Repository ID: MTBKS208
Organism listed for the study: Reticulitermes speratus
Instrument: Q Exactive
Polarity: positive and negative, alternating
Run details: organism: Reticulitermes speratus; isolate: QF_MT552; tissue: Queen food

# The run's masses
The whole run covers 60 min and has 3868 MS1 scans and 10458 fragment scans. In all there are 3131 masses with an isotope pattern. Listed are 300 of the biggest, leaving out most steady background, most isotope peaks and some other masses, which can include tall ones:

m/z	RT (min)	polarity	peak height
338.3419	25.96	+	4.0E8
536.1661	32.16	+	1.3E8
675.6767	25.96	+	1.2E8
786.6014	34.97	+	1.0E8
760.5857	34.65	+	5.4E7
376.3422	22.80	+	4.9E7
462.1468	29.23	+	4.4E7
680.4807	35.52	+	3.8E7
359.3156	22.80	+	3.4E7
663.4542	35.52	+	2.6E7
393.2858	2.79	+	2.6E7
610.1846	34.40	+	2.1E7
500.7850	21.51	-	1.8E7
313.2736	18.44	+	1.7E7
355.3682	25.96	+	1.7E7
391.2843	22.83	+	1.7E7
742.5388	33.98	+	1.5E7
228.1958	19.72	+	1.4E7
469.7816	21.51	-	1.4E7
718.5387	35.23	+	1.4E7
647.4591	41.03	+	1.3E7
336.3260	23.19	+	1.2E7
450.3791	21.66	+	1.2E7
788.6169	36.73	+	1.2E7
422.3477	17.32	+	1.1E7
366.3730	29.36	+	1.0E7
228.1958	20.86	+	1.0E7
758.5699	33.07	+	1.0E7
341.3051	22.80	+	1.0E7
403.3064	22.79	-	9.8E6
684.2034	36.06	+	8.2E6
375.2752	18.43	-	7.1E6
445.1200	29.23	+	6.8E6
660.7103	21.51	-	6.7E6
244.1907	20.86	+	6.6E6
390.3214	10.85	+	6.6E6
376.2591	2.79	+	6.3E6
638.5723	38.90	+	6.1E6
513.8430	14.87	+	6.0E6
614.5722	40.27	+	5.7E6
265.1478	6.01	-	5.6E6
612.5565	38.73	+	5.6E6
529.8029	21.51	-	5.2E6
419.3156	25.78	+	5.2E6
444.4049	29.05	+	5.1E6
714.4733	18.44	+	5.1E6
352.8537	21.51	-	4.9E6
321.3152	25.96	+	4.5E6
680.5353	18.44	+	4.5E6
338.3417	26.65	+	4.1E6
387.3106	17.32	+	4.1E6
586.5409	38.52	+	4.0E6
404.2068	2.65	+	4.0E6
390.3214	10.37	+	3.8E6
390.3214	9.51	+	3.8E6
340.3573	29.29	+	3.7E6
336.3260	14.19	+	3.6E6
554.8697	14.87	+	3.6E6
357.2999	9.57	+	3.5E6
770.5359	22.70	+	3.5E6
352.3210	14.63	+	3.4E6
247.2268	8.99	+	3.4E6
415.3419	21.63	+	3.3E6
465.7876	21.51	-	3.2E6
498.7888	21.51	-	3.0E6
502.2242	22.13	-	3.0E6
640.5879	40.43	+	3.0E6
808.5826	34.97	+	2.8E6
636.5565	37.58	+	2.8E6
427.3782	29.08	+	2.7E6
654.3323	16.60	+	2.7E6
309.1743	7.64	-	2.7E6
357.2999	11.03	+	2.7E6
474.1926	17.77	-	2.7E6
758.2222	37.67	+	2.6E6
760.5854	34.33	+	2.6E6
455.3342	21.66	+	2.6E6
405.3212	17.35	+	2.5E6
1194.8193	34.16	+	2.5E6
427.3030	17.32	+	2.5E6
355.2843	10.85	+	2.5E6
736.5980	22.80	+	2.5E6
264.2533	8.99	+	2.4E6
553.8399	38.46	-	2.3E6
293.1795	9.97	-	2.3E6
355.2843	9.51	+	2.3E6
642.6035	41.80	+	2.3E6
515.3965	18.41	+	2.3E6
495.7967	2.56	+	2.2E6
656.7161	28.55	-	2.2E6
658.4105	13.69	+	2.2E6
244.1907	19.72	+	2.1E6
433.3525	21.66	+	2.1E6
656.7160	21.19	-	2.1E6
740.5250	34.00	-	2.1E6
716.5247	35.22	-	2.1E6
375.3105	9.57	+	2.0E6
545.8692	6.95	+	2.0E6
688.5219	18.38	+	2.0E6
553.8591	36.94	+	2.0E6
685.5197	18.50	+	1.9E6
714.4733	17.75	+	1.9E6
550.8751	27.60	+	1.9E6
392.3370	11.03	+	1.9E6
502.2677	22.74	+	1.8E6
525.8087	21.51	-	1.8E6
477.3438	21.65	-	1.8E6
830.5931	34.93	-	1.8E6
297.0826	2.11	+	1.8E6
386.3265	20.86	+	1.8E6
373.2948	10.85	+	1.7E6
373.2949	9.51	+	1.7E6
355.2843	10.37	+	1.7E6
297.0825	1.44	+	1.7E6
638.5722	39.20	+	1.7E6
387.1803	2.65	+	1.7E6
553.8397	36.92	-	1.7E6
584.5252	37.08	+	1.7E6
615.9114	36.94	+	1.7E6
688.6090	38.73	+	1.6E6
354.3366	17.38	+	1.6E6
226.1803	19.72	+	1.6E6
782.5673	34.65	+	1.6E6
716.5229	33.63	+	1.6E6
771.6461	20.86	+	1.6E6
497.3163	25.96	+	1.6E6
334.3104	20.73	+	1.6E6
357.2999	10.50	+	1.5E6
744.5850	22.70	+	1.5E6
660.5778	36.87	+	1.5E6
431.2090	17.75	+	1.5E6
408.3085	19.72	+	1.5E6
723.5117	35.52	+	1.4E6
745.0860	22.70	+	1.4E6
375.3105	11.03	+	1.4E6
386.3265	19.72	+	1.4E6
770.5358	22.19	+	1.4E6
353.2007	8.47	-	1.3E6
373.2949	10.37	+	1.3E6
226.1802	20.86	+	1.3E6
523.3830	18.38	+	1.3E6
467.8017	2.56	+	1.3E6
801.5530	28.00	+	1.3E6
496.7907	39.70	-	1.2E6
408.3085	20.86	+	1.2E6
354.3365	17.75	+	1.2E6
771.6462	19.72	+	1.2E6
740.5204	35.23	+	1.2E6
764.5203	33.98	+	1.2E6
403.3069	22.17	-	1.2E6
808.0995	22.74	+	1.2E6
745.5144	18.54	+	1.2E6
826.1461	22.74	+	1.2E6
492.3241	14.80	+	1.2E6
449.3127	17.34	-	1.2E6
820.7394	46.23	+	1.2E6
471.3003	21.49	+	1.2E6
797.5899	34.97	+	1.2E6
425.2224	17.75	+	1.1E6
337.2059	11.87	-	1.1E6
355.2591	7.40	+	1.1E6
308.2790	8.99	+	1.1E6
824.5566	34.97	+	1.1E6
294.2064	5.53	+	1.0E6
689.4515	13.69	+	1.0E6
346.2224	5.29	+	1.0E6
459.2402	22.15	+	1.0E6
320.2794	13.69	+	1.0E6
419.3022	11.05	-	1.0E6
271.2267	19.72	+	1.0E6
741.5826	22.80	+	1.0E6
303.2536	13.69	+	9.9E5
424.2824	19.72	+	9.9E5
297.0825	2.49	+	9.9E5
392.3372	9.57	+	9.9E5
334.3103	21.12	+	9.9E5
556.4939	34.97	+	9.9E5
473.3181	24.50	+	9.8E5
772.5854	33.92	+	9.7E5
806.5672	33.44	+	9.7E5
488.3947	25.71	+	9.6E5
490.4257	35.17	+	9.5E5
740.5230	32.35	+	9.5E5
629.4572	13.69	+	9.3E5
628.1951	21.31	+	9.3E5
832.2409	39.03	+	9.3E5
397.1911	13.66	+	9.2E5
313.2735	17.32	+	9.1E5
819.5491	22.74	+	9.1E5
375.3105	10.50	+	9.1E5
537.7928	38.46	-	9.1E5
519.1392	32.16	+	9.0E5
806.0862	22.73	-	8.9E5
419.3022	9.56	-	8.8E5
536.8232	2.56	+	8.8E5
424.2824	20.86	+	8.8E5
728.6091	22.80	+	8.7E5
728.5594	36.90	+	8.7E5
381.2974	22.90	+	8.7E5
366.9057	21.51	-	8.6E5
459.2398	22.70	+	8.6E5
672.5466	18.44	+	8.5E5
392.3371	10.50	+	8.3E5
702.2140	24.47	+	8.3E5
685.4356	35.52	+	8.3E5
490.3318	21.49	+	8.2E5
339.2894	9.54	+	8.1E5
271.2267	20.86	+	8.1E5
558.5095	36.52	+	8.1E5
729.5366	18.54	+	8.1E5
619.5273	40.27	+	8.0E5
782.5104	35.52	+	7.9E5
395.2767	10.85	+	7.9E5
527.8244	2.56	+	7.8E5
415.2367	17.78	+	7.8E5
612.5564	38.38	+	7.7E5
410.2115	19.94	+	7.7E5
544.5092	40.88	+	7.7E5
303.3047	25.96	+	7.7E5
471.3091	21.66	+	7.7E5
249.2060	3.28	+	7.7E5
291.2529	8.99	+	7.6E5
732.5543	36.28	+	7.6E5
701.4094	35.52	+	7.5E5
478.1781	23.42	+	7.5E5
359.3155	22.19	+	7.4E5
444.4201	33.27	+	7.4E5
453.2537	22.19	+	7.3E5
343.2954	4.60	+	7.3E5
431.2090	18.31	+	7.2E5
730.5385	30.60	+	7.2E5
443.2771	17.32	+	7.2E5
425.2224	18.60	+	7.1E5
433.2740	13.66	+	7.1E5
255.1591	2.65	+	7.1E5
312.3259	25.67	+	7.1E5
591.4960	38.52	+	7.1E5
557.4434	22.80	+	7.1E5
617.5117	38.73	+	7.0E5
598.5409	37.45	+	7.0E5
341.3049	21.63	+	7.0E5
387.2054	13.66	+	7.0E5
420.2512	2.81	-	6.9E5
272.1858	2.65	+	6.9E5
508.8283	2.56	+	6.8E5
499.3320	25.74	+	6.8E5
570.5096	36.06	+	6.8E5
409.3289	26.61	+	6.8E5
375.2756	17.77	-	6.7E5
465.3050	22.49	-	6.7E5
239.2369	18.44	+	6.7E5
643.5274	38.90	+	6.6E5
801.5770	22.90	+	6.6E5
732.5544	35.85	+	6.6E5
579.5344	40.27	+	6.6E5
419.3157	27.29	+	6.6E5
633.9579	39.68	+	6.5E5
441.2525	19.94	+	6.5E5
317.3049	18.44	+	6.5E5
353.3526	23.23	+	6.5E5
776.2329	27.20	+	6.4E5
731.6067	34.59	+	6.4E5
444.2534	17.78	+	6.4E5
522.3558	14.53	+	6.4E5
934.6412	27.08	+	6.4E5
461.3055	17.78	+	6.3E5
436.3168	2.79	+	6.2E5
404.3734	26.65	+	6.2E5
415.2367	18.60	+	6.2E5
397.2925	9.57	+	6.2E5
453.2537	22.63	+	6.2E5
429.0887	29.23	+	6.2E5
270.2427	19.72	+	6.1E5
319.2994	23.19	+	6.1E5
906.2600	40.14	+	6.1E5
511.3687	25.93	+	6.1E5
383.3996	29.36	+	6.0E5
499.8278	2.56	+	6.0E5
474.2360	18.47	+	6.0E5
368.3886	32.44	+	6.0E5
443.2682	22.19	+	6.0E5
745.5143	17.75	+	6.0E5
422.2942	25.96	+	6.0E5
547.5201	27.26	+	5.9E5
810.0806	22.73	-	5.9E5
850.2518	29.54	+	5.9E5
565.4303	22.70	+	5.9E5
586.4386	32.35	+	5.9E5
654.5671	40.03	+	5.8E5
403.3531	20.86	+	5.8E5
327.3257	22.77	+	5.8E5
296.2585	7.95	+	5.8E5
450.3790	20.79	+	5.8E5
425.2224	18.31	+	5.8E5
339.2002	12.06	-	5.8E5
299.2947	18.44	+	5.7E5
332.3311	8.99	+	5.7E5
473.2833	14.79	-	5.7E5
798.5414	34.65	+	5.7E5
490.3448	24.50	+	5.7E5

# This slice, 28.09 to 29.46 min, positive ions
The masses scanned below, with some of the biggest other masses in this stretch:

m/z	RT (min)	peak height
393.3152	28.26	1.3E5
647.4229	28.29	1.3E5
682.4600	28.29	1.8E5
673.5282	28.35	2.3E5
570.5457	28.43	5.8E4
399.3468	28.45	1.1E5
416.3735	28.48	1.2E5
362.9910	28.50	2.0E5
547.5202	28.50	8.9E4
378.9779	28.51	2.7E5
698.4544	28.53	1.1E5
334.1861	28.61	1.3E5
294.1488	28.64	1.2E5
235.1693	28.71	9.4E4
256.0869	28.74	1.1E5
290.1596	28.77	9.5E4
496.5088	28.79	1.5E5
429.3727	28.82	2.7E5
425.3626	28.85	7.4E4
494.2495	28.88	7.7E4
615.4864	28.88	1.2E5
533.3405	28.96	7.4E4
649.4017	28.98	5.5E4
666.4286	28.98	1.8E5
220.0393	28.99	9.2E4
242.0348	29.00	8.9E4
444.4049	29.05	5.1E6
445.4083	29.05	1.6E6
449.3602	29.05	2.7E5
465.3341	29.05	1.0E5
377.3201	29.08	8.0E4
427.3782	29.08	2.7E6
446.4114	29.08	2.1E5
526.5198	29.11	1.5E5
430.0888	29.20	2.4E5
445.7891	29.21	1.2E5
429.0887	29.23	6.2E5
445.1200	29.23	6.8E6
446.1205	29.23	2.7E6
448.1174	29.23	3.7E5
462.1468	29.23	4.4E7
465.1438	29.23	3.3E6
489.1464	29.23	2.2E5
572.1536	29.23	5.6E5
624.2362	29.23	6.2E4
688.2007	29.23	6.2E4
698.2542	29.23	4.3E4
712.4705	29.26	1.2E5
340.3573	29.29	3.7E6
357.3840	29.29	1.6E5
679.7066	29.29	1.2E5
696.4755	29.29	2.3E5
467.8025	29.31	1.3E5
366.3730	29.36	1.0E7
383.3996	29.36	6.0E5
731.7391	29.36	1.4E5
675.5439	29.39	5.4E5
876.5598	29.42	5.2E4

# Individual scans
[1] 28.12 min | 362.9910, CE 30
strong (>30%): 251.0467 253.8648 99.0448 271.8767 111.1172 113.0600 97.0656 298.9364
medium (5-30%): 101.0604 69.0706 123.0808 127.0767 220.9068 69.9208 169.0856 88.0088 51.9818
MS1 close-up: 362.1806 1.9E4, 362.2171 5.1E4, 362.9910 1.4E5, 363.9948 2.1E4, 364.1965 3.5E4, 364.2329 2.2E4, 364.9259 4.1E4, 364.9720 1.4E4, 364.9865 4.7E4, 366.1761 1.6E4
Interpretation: Unknown.

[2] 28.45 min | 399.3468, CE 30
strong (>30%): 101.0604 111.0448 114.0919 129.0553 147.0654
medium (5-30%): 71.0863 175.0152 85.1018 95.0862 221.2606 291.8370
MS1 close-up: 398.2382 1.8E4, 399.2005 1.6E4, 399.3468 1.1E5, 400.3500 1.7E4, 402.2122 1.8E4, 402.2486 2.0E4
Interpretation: C24H47O4+; most likely C24H46O4 as [M+H]+. No structure assigned.
Assigned peaks: m/z 71.0863 C5H11+; m/z 85.1018 C6H13+; m/z 95.0862 C7H11+; m/z 101.0604 C5H9O2+; m/z 111.0448 C6H7O2+; m/z 129.0553 C6H9O3+; m/z 147.0654 C6H11O4+

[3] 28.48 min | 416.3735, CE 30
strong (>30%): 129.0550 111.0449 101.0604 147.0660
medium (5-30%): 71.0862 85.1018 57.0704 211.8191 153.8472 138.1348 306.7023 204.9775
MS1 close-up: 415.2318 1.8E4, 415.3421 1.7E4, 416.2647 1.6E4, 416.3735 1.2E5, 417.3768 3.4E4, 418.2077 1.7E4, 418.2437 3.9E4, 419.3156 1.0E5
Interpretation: C24H50NO4+; most likely C24H46O4 as [M+NH4]+. No structure assigned.
Chance of each structure for C24H46O4 [M+NH4]+: bis(7-methyloctyl) hexanedioate, CC(C)CCCCCCOC(=O)CCCCC(=O)OCCCCCCC(C)C (10%); dinonyl hexanedioate, CCCCCCCCCOC(=O)CCCCC(=O)OCCCCCCCCC (4%); not listed (86%)
Assigned peaks: m/z 57.0704 C4H9+; m/z 71.0862 C5H11+; m/z 85.1018 C6H13+; m/z 101.0604 C5H9O2+; m/z 111.0449 C6H7O2+; m/z 129.0550 C6H9O3+; m/z 147.0660 C6H11O4+

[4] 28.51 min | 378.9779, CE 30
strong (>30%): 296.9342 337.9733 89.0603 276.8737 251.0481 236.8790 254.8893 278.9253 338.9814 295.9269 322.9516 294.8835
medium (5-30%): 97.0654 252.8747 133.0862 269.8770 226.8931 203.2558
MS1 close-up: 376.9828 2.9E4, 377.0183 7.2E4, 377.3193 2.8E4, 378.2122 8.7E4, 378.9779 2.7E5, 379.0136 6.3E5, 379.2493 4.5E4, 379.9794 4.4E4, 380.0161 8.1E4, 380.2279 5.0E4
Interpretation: Reads as inorganic or metal-containing ion. The spectrum may be mixed.

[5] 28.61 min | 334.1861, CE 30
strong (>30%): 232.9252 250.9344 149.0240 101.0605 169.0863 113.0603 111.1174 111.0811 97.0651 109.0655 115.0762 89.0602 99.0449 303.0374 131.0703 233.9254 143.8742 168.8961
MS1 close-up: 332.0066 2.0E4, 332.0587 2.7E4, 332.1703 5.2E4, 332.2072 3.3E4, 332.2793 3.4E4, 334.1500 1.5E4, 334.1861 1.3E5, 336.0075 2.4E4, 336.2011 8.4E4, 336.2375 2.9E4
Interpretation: Tentative composition C15H28NO7+. This spectrum alone may not be enough to confirm it.
Assigned peaks: m/z 89.0602 C4H9O2+; m/z 97.0651 C6H9O+; m/z 99.0449 C5H7O2+; m/z 101.0605 C5H9O2+; m/z 109.0655 C7H9O+; m/z 111.0811 C7H11O+; m/z 111.1174 C8H15+; m/z 113.0603 C6H9O2+; m/z 115.0762 C6H11O2+; m/z 131.0703 C6H11O3+; m/z 149.0240 C8H5O3+; m/z 169.0863 C9H13O3+

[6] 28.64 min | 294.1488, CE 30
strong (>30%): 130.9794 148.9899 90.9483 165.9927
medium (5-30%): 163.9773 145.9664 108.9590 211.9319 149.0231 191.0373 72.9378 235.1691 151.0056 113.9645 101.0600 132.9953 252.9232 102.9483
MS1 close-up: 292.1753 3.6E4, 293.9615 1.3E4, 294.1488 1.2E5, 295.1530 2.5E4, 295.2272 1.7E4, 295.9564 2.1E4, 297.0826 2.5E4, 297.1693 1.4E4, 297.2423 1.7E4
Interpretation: Likely iron adduct ion: FeC12H30O4+.

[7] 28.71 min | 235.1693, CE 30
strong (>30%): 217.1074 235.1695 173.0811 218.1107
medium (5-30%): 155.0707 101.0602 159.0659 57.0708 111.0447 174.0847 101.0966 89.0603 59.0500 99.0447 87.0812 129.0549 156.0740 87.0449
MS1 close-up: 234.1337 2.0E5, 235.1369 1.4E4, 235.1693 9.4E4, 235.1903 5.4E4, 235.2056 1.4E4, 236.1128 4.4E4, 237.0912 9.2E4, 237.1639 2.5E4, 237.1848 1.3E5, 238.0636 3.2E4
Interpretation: Tentative composition C15H23O2+. This spectrum alone may not be enough to confirm it. Some main peaks are unassigned, so the spectrum may be mixed.

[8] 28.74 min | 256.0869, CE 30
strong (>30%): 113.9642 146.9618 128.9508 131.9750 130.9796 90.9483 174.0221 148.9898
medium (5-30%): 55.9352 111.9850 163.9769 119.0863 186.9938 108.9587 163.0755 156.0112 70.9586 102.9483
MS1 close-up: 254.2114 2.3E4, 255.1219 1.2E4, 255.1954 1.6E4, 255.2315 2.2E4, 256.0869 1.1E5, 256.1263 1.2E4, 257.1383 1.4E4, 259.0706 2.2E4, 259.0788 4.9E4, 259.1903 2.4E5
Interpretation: Likely iron adduct ion: FeC10H20N2O2+.

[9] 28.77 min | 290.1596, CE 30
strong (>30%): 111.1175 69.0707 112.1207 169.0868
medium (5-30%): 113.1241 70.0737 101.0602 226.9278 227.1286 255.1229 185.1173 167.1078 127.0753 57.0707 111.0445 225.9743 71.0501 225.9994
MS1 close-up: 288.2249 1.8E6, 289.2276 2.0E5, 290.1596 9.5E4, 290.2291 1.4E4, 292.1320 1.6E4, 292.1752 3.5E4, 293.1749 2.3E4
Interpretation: Tentative composition C13H24NO6+.
Assigned peaks: m/z 57.0707 C4H9+; m/z 69.0707 C5H9+; m/z 71.0501 C4H7O+; m/z 101.0602 C5H9O2+; m/z 111.0445 C6H7O2+; m/z 111.1175 C8H15+; m/z 127.0753 C7H11O2+; m/z 167.1078 C10H15O2+; m/z 169.0868 C9H13O3+; m/z 185.1173 C10H17O3+; m/z 227.1286 C12H19O4+ loss of CH5NO2; m/z 255.1229 C13H19O5+ loss of H2O + NH3

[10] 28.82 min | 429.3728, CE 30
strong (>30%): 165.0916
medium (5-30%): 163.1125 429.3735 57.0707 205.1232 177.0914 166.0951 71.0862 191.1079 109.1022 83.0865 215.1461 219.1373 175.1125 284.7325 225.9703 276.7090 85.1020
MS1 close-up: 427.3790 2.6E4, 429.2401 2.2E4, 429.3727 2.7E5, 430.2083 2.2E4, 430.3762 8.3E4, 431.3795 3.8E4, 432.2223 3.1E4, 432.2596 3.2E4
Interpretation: Composition C29H49O2+; not identified further.
Chance of each structure: Cc1c(C)c2c(c(C)c1O)C=CC(C)(CCCC(C)CCCC(C)CCCC(C)C)O2 as [M+H]+ (12%); Tocopherylquinone, CC1=C(C)C(=O)C(CCC(C)(O)CCCC(C)CCCC(C)CCCC(C)C)=C(C)C1=O as [M+H-H2O]+ (9%); Cc1c(C)c2c(c(C)c1O)CCC(C)(CCCC(C)CCCC(C)CCCC(C)(C)O)O2 as [M+H-H2O]+ (4%); 13-hydroxy-alpha-tocopherol, Cc1c(C)c2c(c(C)c1O)CCC(C)(CCCC(C)CCCC(C)CCCC(C)CO)O2 as [M+H-H2O]+ (3%); not listed (72%)
Assigned peaks: m/z 57.0707 C4H9+; m/z 71.0862 C5H11+; m/z 83.0865 C6H11+; m/z 85.1020 C6H13+; m/z 109.1022 C8H13+; m/z 163.1125 C11H15O+; m/z 165.0916 C10H13O2+; m/z 175.1125 C12H15O+; m/z 177.0914 C11H13O2+; m/z 191.1079 C12H15O2+; m/z 205.1232 C13H17O2+; m/z 429.3735 C29H49O2+ precursor

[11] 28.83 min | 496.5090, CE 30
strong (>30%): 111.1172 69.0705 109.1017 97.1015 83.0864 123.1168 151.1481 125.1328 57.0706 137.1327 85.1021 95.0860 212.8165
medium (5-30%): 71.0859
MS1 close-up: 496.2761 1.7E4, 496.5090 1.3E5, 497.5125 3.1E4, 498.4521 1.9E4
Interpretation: Composition C32H66NO2+; not identified further.
Assigned peaks: m/z 57.0706 C4H9+; m/z 69.0705 C5H9+; m/z 71.0859 C5H11+; m/z 83.0864 C6H11+; m/z 85.1021 C6H13+; m/z 95.0860 C7H11+; m/z 97.1015 C7H13+; m/z 109.1017 C8H13+; m/z 111.1172 C8H15+; m/z 123.1168 C9H15+; m/z 125.1328 C9H17+; m/z 137.1327 C10H17+; m/z 151.1481 C11H19+

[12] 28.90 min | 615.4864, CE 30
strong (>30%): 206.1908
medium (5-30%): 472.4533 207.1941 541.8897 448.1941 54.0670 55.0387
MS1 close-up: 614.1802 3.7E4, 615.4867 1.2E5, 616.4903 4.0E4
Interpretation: Candidate ion formulas, none certain: C34H68N2O5P+ 0.14.

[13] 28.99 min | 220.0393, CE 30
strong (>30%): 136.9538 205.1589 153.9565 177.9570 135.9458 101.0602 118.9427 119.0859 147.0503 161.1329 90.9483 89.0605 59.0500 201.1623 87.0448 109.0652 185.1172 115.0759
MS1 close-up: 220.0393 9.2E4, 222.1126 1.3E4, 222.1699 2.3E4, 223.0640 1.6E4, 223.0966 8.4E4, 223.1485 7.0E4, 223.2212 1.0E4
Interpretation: Likely iron adduct ion: FeC7H16O4+.

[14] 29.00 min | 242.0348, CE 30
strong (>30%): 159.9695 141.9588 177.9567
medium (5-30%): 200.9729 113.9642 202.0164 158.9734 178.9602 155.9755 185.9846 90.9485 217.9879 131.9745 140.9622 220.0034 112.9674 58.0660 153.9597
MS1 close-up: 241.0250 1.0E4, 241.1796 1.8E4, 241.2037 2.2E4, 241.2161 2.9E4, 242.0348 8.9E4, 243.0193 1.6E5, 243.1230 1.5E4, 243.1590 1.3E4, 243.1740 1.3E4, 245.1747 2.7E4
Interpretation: Reads as inorganic or metal-containing ion.

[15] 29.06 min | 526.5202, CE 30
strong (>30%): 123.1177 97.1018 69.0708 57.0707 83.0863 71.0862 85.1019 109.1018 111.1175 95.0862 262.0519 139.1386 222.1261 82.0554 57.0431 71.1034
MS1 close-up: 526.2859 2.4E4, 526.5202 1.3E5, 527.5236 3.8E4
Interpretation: Tentative composition C33H68NO3+.
Assigned peaks: m/z 57.0707 C4H9+; m/z 69.0708 C5H9+; m/z 71.0862 C5H11+; m/z 83.0863 C6H11+; m/z 85.1019 C6H13+; m/z 95.0862 C7H11+; m/z 97.1018 C7H13+; m/z 109.1018 C8H13+; m/z 111.1175 C8H15+; m/z 123.1177 C9H15+

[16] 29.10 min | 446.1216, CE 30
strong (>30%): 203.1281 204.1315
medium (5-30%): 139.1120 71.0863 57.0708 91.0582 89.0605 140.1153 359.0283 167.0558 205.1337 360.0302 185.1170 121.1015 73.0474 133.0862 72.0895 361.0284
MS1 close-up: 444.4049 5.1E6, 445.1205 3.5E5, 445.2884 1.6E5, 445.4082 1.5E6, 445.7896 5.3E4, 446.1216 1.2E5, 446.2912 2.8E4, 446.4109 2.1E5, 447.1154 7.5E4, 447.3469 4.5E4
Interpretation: No confident match or formula. The spectrum may be mixed.

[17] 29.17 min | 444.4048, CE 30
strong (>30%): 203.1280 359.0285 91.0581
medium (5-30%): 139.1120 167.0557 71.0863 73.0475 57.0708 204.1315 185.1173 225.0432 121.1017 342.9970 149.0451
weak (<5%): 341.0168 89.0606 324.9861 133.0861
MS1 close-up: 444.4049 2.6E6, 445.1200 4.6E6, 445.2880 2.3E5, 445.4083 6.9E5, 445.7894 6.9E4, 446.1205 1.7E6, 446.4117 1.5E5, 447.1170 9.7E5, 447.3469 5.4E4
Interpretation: [M+NH4]+ of C26H50O4; a weak lead is bis (2ethylhexyl) sebacate, CCCCC(CC)COC(=O)CCCCCCCCC(=O)OCC(CC)CCCC or something close to it. The spectrum may be mixed.
Chance of each structure for C26H50O4 [M+NH4]+: bis (2ethylhexyl) sebacate, CCCCC(CC)COC(=O)CCCCCCCCC(=O)OCC(CC)CCCC (15%); Dioctyl sebacate, CCCCCCCCOC(=O)CCCCCCCCC(=O)OCCCCCCCC (9%); 10-(2-hexyldecoxy)-10-oxodecanoic acid, CCCCCCCCC(CCCCCC)COC(=O)CCCCCCCCC(=O)O (6%); bis(6-methylheptyl) decanedioate, CC(C)CCCCCOC(=O)CCCCCCCCC(=O)OCCCCCC(C)C (3%); bis(2-propylpentyl) decanedioate, CCCC(CCC)COC(=O)CCCCCCCCC(=O)OCC(CCC)CCC (3%); not listed (64%)
Assigned peaks: m/z 57.0708 C4H9+; m/z 71.0863 C5H11+; m/z 121.1017 C9H13+; m/z 139.1120 C9H15O+; m/z 185.1173 C10H17O3+; m/z 203.1280 C10H19O4+

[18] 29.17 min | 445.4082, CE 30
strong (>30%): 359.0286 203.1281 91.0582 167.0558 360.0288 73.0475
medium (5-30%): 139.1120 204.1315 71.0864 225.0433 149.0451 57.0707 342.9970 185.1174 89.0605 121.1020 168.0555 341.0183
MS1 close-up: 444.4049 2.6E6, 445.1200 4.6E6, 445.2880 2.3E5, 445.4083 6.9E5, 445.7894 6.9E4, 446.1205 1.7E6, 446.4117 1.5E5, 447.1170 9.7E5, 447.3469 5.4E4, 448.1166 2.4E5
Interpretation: Composition C26H54NO4+; not identified further. What was isolated is the M+1 isotope of that ion. The spectrum may be mixed.

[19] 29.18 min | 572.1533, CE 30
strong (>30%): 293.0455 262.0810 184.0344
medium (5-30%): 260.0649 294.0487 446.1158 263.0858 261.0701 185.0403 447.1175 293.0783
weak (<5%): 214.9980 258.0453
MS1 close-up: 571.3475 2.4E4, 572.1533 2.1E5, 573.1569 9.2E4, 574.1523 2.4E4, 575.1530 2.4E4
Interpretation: Tentative composition C36H30NS3+.
Chance of each structure for C36H26S3 [M+NH4]+: c1ccc(Sc2ccc(-c3ccc(Sc4ccc(-c5ccc(Sc6ccccc6)cc5)cc4)cc3)cc2)cc1 (48%); not listed (52%)
Assigned peaks: m/z 184.0344 C12H8S+•; m/z 214.9980 C12H7S2+; m/z 262.0810 C18H14S+•; m/z 293.0455 C18H13S2+; m/z 446.1158 C30H22S2+•

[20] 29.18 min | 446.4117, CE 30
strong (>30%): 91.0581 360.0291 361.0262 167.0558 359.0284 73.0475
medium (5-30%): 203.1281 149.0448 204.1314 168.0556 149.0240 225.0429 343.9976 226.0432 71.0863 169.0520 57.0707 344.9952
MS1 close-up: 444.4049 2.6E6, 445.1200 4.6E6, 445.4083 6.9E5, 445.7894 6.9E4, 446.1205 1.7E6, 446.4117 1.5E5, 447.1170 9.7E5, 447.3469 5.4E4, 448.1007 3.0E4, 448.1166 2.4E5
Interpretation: Tentative composition C26H54NO4+. What was isolated is the M+2 isotope of that ion. The spectrum may be mixed.

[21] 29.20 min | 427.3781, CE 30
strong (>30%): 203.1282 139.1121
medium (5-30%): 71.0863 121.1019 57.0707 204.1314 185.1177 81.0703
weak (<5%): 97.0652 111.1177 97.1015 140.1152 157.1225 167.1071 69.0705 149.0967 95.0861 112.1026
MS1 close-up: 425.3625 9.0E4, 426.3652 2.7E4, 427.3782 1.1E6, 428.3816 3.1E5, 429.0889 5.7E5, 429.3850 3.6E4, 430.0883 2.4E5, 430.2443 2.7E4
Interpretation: Comes out with scan 17, and the two masses fit one molecule, C26H50O4, as [M+NH4]+ there and [M+H]+ here. So this ion is probably C26H51O4+.
Chance of each structure for C26H50O4 [M+H]+: bis (2ethylhexyl) sebacate, CCCCC(CC)COC(=O)CCCCCCCCC(=O)OCC(CC)CCCC (11%); Dioctyl sebacate, CCCCCCCCOC(=O)CCCCCCCCC(=O)OCCCCCCCC (8%); not listed (81%)
Assigned peaks: m/z 57.0707 C4H9+; m/z 71.0863 C5H11+; m/z 81.0703 C6H9+; m/z 97.0652 C6H9O+; m/z 111.1177 C8H15+; m/z 121.1019 C9H13+; m/z 139.1121 C9H15O+; m/z 185.1177 C10H17O3+; m/z 203.1282 C10H19O4+

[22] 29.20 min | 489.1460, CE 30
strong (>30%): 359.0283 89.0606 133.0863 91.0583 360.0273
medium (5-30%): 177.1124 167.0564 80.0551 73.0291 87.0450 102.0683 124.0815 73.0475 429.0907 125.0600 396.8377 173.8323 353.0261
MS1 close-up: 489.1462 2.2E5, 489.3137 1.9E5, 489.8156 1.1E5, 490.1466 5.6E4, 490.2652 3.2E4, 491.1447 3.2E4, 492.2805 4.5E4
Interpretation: Likely magnesium adduct ion: MgC16H32NO12Cl+. The spectrum may be mixed.

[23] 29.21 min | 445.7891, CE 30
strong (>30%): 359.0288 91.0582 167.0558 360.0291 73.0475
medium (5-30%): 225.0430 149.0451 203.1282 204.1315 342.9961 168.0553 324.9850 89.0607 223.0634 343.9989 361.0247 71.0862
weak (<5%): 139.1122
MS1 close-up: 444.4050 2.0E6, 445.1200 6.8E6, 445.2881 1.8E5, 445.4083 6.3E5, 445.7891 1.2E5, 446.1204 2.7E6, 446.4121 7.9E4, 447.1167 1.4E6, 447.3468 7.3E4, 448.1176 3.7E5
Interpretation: Unknown. The spectrum may be mixed.

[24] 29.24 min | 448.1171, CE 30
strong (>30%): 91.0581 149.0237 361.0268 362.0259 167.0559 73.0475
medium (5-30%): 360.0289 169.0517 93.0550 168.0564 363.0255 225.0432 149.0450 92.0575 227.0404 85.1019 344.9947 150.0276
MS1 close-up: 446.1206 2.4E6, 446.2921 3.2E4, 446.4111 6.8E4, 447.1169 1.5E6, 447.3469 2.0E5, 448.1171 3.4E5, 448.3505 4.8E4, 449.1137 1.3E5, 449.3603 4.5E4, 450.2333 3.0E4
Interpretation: Reads as metal adduct ion.

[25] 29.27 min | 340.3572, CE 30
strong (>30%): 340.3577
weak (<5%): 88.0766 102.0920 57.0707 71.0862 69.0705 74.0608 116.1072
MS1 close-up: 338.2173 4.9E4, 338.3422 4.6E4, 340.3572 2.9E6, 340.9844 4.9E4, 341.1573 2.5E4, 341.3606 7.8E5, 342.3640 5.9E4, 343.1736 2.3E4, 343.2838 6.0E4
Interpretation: [M+H]+ of C22H45NO; a weak lead is Docosanamide, CCCCCCCCCCCCCCCCCCCCCC(N)=O or something close to it.
Assigned peaks: m/z 57.0707 C4H9+; m/z 69.0705 C5H9+; m/z 71.0862 C5H11+; m/z 74.0608 C3H8NO+; m/z 88.0766 C4H10NO+; m/z 102.0920 C5H12NO+; m/z 116.1072 C6H14NO+; m/z 340.3577 C22H46NO+ precursor

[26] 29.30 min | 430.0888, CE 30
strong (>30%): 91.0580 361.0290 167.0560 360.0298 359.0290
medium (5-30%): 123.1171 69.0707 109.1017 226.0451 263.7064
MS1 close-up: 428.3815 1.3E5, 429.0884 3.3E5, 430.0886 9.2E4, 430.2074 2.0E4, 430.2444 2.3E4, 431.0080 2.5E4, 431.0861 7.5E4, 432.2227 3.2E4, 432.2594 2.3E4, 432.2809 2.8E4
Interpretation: No confident match or formula.

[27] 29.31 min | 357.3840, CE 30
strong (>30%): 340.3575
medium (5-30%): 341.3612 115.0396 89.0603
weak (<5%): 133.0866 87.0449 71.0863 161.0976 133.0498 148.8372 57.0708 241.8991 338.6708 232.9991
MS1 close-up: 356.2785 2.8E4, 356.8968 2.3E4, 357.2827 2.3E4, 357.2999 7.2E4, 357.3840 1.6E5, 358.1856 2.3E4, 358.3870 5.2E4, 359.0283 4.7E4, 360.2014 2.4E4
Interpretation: Elutes with scan 25, and the two masses fit one molecule, C22H45NO, as [M+H]+ there and [M+NH4]+ here. So this ion is probably C22H49N2O+.
Assigned peaks: m/z 340.3575 C22H46NO+ loss of NH3

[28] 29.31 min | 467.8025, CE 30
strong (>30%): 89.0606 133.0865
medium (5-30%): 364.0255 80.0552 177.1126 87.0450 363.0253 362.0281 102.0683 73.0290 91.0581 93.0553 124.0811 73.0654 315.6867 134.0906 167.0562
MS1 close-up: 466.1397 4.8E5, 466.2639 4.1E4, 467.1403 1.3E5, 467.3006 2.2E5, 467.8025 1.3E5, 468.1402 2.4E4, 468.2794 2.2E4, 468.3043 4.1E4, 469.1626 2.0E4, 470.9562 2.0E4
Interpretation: Unassigned. The spectrum may be mixed.

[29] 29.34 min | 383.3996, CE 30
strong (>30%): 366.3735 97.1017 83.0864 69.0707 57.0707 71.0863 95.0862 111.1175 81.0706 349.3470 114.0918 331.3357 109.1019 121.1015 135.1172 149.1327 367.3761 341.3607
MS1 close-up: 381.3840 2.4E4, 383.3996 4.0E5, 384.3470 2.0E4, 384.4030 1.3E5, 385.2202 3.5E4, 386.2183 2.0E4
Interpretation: Likely the lipid FA 24:1 amide (C24H47NO, [M+NH4]+).
Assigned peaks: m/z 57.0707 C4H9+; m/z 69.0707 C5H9+; m/z 71.0863 C5H11+; m/z 81.0706 C6H9+; m/z 83.0864 C6H11+; m/z 95.0862 C7H11+; m/z 97.1017 C7H13+; m/z 109.1019 C8H13+; m/z 111.1175 C8H15+; m/z 114.0918 C6H12NO+; m/z 121.1015 C9H13+; m/z 135.1172 C10H15+; m/z 149.1327 C11H17+; m/z 366.3735 C24H48NO+ loss of NH3

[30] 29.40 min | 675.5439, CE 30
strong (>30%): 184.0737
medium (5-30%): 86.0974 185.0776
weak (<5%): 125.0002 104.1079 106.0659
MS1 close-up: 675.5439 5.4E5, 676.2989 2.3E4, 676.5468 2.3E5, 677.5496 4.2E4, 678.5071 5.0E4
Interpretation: Level 3: SM 32:1;O2 | C37H75N2O6P | [M+H]+. Only the total of carbons and double bonds is known.
Assigned peaks: m/z 86.0974 C5H12N+; m/z 184.0737 C5H15NO4P+

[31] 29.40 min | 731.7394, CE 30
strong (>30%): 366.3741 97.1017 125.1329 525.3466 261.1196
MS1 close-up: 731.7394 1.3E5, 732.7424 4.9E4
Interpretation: Appears at about the same time as scan 29, and together they fit one molecule, C24H47NO, as [M+NH4]+ there and [2M+H]+ here. Tentatively the lipid FA 24:1 amide (C24H47NO, [2M+H]+). Another ion of the same compound would help confirm this.
Assigned peaks: m/z 97.1017 C7H13+; m/z 125.1329 C9H17+; m/z 366.3741 C24H48NO+

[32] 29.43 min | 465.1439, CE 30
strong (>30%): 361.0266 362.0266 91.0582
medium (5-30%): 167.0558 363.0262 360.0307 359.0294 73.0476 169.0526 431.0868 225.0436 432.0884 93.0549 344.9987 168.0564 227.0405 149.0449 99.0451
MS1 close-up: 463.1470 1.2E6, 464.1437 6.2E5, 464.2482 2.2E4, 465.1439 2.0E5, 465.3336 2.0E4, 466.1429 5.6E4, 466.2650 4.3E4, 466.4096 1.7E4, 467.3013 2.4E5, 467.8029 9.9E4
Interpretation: Unknown.

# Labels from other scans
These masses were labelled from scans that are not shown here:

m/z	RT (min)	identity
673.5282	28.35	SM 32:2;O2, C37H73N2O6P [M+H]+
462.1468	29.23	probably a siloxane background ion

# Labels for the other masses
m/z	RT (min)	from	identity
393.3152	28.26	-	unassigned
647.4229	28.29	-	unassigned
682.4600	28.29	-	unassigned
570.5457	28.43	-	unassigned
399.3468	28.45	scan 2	probably C24H46O4 [M+H]+
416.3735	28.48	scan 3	probably C24H46O4 [M+NH4]+
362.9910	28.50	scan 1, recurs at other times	unassigned (perhaps background, or a peak's tail)
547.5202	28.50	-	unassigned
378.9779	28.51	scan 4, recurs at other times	probably an inorganic or metal-containing ion (perhaps background, or a peak's tail)
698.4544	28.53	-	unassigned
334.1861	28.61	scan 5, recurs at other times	tentatively C15H28NO7+ (perhaps background, or a peak's tail)
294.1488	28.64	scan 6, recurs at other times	probably an iron adduct ion (perhaps background, or a peak's tail)
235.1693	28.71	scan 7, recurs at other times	tentatively C15H23O2+ (the spectrum may be mixed) (perhaps background, or a peak's tail)
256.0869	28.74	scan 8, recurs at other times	probably an iron adduct ion (perhaps background, or a peak's tail)
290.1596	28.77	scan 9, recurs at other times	tentatively C13H24NO6+ (perhaps background, or a peak's tail)
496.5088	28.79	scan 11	C32H66NO2+
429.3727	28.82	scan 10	C29H49O2+
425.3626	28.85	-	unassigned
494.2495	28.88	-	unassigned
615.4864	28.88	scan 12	unassigned
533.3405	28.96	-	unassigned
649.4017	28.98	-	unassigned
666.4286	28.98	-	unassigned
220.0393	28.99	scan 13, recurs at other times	probably an iron adduct ion (perhaps background, or a peak's tail)
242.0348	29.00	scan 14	probably an inorganic or metal-containing ion
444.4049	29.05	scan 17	tentatively bis (2ethylhexyl) sebacate or an isomer, C26H50O4 [M+NH4]+ (the spectrum may be mixed), usually a lab contaminant
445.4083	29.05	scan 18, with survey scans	probably an isotope peak of 444.4049
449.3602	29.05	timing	probably [M+Na]+ of the molecule that gives 444.4049 (tentatively bis (2ethylhexyl) sebacate or an isomer), usually a lab contaminant
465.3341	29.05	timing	probably [M+K]+ of the molecule that gives 444.4049 (tentatively bis (2ethylhexyl) sebacate or an isomer), usually a lab contaminant
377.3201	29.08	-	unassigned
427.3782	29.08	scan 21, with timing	probably [M+H]+ of the molecule that gives 444.4049 (tentatively bis (2ethylhexyl) sebacate or an isomer), usually a lab contaminant
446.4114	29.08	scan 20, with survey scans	probably an isotope peak of 444.4049
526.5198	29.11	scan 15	tentatively C33H68NO3+
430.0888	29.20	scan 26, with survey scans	probably an isotope peak of 429.0887
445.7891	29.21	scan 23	unassigned
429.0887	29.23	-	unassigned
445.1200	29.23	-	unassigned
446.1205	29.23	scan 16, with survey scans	probably an isotope peak of 445.1200
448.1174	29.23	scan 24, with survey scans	probably an isotope peak of 445.1200
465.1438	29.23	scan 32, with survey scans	probably an isotope peak of 462.1468
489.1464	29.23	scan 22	probably a magnesium adduct ion
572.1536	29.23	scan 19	tentatively C36H30NS3+
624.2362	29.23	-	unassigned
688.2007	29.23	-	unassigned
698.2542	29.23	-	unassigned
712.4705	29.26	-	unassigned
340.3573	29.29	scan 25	tentatively Docosanamide or an isomer, C22H45NO [M+H]+, usually a lab contaminant
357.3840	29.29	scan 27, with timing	probably [M+NH4]+ of the molecule that gives 340.3573 (tentatively Docosanamide or an isomer), usually a lab contaminant
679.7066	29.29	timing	probably [2M+H]+ of the molecule that gives 340.3573 (tentatively Docosanamide or an isomer), usually a lab contaminant
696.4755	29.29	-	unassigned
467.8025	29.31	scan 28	unassigned
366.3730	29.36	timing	probably [M+H]+ of the molecule that gives 383.3996 (likely FA 24:1 amide), usually a lab contaminant
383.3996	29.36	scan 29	likely FA 24:1 amide, C24H47NO [M+NH4]+, usually a lab contaminant
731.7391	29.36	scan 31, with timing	probably [2M+H]+ of the molecule that gives 383.3996 (likely FA 24:1 amide), usually a lab contaminant
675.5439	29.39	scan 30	SM 32:1;O2, C37H75N2O6P [M+H]+
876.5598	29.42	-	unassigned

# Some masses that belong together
- At 29.05 min, 4 masses probably come from one molecule, tentatively bis (2ethylhexyl) sebacate or an isomer (C26H50O4), usually a lab contaminant: 444.4049 [M+NH4]+, 427.3782 [M+H]+, 449.3602 [M+Na]+ and 465.3341 [M+K]+.
- At 29.29 min, 3 masses probably come from one molecule, tentatively Docosanamide or an isomer (C22H45NO), usually a lab contaminant: 340.3573 [M+H]+, 357.3840 [M+NH4]+ and 679.7066 [2M+H]+.
- At 29.36 min, 3 masses probably come from one molecule, likely FA 24:1 amide (C24H47NO), usually a lab contaminant: 383.3996 [M+NH4]+, 366.3730 [M+H]+ and 731.7391 [2M+H]+.